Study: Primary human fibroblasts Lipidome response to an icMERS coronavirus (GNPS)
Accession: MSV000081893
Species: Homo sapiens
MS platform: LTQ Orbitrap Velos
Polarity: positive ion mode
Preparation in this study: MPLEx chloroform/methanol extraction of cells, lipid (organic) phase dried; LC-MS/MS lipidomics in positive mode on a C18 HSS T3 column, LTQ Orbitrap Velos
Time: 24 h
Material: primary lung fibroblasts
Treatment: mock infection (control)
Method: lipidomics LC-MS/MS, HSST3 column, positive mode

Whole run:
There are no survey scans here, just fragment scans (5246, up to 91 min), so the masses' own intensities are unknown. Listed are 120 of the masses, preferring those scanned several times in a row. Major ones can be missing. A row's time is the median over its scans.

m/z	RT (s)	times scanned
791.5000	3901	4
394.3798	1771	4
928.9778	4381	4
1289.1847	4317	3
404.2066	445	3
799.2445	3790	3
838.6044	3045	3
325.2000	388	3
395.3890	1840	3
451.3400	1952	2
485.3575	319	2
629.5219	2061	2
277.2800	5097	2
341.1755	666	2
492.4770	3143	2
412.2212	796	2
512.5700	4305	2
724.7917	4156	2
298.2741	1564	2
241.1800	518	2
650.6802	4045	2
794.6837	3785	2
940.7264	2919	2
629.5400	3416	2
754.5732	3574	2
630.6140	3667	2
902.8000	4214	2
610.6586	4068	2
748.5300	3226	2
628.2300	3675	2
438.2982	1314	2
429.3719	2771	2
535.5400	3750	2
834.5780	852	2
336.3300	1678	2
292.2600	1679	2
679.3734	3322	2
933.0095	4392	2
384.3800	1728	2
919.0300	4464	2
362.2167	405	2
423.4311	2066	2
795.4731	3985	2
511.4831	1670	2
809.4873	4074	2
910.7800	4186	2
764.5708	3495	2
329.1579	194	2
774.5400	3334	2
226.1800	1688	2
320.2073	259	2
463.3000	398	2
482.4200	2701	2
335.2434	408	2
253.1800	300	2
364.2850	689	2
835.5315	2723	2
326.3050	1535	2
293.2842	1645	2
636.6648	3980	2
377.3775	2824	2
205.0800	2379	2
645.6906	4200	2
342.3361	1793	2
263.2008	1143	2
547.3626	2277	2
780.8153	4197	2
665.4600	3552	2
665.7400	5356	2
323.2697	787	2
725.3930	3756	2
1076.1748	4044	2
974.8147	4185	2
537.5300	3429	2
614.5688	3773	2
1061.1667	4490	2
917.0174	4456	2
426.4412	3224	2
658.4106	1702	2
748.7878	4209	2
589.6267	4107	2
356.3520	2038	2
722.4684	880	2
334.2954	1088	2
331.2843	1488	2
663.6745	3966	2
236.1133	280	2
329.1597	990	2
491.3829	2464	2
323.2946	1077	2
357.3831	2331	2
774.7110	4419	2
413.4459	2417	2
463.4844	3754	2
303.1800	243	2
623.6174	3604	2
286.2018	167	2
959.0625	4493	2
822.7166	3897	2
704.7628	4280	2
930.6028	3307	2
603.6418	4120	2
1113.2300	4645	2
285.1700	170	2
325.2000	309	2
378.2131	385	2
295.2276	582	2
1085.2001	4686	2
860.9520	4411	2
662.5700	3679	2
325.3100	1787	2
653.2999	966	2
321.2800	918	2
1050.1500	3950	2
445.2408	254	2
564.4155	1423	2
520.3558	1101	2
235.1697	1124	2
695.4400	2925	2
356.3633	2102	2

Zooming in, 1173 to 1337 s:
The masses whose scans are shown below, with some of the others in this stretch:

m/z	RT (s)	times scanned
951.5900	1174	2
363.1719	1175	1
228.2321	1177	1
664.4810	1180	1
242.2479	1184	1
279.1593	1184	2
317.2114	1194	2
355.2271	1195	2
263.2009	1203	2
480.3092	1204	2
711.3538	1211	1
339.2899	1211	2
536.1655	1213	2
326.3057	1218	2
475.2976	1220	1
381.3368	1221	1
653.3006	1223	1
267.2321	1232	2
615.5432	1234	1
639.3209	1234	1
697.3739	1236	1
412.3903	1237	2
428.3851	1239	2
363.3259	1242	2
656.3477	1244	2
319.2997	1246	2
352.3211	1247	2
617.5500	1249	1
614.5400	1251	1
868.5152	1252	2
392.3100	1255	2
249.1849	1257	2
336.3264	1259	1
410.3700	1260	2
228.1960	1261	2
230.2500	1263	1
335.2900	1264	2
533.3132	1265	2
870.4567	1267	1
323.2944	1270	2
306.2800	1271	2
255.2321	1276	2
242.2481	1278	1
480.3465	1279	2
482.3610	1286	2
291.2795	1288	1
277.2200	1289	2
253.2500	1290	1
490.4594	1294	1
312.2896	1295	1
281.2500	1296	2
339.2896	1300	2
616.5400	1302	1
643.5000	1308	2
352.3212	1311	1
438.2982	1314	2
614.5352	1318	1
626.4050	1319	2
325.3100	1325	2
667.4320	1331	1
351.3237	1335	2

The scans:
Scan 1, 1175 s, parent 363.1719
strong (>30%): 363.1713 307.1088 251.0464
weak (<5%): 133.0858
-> Likely formula C20H27O4P ([M+H]+, ion C20H28O4P+). Confidence 0.72.
Annotated peaks: 251.0464 C12H12O4P+ | 307.1088 C16H20O4P+ loss of C4H8 | 363.1713 precursor
Structure candidates for C20H27O4P [M+H]+, most likely first: bis(4-tert-butylphenyl) hydrogen phosphate, CC(C)(C)c1ccc(OP(=O)(O)Oc2ccc(C(C)(C)C)cc2)cc1 28% | bis(2-tert-butylphenyl) hydrogen phosphate, CC(C)(C)c1ccccc1OP(=O)(O)Oc1ccccc1C(C)(C)C 8% | none of these 64%

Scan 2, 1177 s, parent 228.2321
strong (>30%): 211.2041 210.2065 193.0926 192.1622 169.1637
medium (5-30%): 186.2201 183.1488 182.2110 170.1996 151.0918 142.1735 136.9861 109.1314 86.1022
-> Ion formula probably C14H30NO+. This scan alone may not settle the call.

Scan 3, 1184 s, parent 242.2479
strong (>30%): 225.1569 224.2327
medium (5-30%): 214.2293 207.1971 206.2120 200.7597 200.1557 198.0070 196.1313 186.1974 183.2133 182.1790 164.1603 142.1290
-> Ion formula probably C15H32NO+. This scan alone may not settle the call.

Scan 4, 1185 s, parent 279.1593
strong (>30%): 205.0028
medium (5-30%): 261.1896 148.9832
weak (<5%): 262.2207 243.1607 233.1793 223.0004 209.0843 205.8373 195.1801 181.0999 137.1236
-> The ion is C16H23O4+. This scan alone may not settle the call. Much of the strong signal is not assigned to this ion.

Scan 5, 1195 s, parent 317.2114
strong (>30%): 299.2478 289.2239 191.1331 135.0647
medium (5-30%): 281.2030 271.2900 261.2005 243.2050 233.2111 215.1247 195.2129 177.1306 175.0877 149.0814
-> The ion is C20H29O3+. This scan alone may not settle the call. Much of the strong signal is not assigned to this ion.

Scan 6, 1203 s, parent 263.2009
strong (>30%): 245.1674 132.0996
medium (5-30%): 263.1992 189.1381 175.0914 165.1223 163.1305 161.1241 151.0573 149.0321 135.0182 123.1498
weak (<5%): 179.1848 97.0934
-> The ion is C17H27O2+. This scan alone may not settle the call. Much of the strong signal is not assigned to this ion.

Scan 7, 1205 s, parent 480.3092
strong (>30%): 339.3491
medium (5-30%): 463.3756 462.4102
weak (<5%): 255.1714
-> Probably LPE 18:1, C23H46NO7P, as [M+H]+. This scan alone may not settle the call. Confidence 0.85.

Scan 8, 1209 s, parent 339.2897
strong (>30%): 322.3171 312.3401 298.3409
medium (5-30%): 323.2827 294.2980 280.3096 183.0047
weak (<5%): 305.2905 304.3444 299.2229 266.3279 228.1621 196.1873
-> The ion is C21H39O3+. This scan alone may not settle the call. Much of the strong signal is not assigned to this ion.

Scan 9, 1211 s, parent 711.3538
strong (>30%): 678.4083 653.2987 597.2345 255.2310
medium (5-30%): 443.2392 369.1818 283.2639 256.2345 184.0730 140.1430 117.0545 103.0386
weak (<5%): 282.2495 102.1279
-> Small ions: 140.1430 C9H18N+, 117.0545 C5H9O3+, 103.0386 C4H7O3+. Formula: undetermined. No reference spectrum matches.

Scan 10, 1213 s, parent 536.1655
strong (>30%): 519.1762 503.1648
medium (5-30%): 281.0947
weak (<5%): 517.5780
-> Likely siloxane background ion. This scan alone may not settle the call. Confidence 0.93.

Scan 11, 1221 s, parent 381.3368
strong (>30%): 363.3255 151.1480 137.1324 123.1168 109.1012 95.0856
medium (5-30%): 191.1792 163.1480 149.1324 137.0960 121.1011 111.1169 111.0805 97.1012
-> Likely formula C24H44O3 ([M+H]+, ion C24H45O3+). Confidence 0.81.
Annotated peaks: 95.0856 C7H11+ | 97.1012 C7H13+ | 109.1012 C8H13+ | 111.0805 C7H11O+ | 111.1169 C8H15+ | 121.1011 C9H13+ | 123.1168 C9H15+ | 137.0960 C9H13O+ | 137.1324 C10H17+ | 149.1324 C11H17+ | 151.1480 C11H19+ | 163.1480 C12H19+ | 191.1792 C14H23+ | 363.3255 C24H43O2+ loss of H2O

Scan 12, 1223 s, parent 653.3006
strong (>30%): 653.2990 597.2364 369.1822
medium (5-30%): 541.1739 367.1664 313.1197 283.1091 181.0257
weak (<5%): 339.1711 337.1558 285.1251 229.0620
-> Ion formula probably C33H51O9P2+. Confidence 0.58.
Annotated peaks: 181.0257 C5H10O5P+ | 369.1822 C19H30O5P+ | 541.1739 C25H35O9P2+ | 597.2364 C29H43O9P2+ loss of C4H8 | 653.2990 precursor

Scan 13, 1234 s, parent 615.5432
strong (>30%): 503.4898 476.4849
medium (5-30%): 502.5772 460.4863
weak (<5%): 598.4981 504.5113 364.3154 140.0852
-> Likely inorganic or metal-containing ion. This scan alone may not settle the call. Confidence 0.78.

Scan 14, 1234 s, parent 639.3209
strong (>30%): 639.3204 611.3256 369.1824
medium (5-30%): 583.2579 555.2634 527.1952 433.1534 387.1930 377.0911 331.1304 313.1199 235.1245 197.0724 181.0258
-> Precursor loses CO to 611.3256, C4H8 to 583.2579. Candidate ion formulas, none certain: C42H43N2O4+, score 0.23. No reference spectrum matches.

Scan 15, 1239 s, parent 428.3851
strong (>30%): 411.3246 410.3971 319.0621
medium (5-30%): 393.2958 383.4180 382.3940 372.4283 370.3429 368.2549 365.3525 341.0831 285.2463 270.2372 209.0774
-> Ion formula probably C24H50N3O3+. This scan alone may not settle the call. Much of the strong signal is not assigned to this ion.

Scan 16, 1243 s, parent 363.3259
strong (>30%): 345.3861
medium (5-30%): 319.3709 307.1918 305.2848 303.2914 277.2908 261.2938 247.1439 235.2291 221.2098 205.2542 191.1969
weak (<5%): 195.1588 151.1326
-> Ion formula probably C24H43O2+. This scan alone may not settle the call. Much of the strong signal is not assigned to this ion.

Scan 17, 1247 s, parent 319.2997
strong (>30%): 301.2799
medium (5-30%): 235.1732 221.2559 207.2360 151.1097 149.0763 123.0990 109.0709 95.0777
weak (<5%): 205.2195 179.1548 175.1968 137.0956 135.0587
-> The ion is C22H39O+. This scan alone may not settle the call. Much of the strong signal is not assigned to this ion.

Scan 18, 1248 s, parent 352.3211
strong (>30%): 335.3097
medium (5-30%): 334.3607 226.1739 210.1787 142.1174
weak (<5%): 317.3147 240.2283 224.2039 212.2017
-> The ion is C22H42NO2+. This scan alone may not settle the call. Much of the strong signal is not assigned to this ion.

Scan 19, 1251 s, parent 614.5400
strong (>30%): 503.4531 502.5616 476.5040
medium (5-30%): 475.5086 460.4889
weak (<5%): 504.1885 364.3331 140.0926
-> Likely inorganic or metal-containing ion. This scan alone may not settle the call. Confidence 0.71.

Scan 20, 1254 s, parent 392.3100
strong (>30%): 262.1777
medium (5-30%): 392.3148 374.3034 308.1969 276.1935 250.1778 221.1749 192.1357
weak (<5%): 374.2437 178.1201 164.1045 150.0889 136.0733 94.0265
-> Candidate ion formulas, none certain: C19H42N3O5+, score 0.09. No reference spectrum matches.

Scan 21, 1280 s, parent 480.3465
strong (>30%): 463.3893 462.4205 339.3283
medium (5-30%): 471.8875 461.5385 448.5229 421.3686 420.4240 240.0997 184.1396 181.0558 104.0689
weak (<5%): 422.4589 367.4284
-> The ion is C24H51NO6P+. This scan alone may not settle the call.

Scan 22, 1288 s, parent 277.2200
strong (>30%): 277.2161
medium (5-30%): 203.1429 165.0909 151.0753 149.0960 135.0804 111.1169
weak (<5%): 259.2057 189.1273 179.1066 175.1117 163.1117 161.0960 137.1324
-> Formula: undetermined. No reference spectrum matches.

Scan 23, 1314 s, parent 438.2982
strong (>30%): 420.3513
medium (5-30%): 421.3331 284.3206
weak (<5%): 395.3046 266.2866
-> The ion is C21H45NO6P+. This scan alone may not settle the call. Much of the strong signal is not assigned to this ion.

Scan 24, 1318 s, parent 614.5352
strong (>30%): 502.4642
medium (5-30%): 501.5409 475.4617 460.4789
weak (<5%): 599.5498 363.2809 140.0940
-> Ion formula probably C36H72NO6+. This scan alone may not settle the call. Confidence 0.67.
Annotated peaks: 502.4642 C33H60NO2+

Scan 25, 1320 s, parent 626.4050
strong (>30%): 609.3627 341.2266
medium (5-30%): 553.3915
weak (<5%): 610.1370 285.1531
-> The ion is C37H56NO7+. This scan alone may not settle the call.

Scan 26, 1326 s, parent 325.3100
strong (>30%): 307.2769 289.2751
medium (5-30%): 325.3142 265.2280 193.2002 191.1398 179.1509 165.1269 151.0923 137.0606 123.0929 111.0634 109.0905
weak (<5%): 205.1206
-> The ion is C21H41O2+. This scan alone may not settle the call. Much of the strong signal is not assigned to this ion.

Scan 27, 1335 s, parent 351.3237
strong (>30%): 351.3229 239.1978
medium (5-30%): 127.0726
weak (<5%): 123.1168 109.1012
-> Likely formula C19H38N6 ([M+H]+, ion C19H39N6+). Confidence 0.80.
Annotated peaks: 239.1978 C11H23N6+ | 351.3229 precursor
Structure candidates for C19H38N6 [M+H]+, most likely first: CC(C)(C)CC(C)(C)Nc1nc(N)nc(NC(C)(C)CC(C)(C)C)n1 (in silico) 18% | none of these 82%

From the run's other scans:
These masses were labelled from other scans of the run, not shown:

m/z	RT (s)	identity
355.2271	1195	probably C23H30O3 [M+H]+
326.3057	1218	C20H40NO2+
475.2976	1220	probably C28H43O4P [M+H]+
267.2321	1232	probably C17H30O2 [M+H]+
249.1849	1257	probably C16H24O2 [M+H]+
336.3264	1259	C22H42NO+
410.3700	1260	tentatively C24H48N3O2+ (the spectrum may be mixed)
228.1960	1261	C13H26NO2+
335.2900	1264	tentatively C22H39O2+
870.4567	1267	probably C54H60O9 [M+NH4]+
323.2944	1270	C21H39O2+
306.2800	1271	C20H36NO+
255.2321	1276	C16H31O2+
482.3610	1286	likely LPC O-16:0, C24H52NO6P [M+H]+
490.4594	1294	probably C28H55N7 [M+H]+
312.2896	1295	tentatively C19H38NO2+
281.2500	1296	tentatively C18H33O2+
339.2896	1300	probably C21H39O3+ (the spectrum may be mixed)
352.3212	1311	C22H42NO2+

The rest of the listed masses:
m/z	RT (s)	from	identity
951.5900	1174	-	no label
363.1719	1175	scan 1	probably C20H27O4P [M+H]+
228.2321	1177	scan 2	tentatively C14H30NO+
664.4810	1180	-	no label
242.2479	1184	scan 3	tentatively C15H32NO+
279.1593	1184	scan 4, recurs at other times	probably C16H23O4+ (the spectrum may be mixed) (perhaps background, or a peak's tail)
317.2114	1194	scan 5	probably C20H29O3+ (the spectrum may be mixed)
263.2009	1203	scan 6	probably C17H27O2+ (the spectrum may be mixed)
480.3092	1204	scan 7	likely LPE 18:1, C23H46NO7P [M+H]+
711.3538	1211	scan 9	no label
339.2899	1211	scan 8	probably C21H39O3+ (the spectrum may be mixed)
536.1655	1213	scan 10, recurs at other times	probably a siloxane background ion (perhaps background, or a peak's tail)
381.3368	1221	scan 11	probably C24H44O3 [M+H]+
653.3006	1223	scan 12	tentatively C33H51O9P2+
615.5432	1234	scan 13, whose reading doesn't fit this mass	no label
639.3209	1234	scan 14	no label
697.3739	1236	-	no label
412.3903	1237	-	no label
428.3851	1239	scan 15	tentatively C24H50N3O3+ (the spectrum may be mixed)
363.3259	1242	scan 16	tentatively C24H43O2+ (the spectrum may be mixed)
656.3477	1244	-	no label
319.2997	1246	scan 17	probably C22H39O+ (the spectrum may be mixed)
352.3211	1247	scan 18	probably C22H42NO2+ (the spectrum may be mixed)
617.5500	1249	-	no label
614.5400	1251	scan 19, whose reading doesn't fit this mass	no label
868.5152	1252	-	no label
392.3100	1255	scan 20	no label
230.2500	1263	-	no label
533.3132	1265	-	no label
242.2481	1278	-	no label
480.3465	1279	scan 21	probably C24H51NO6P+
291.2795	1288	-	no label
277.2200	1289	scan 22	no label
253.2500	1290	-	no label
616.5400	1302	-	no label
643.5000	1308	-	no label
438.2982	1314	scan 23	probably C21H45NO6P+ (the spectrum may be mixed)
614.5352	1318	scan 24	tentatively C36H72NO6+
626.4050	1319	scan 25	probably C37H56NO7+
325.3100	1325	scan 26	probably C21H41O2+ (the spectrum may be mixed)
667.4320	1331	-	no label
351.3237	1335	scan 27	probably C19H38N6 [M+H]+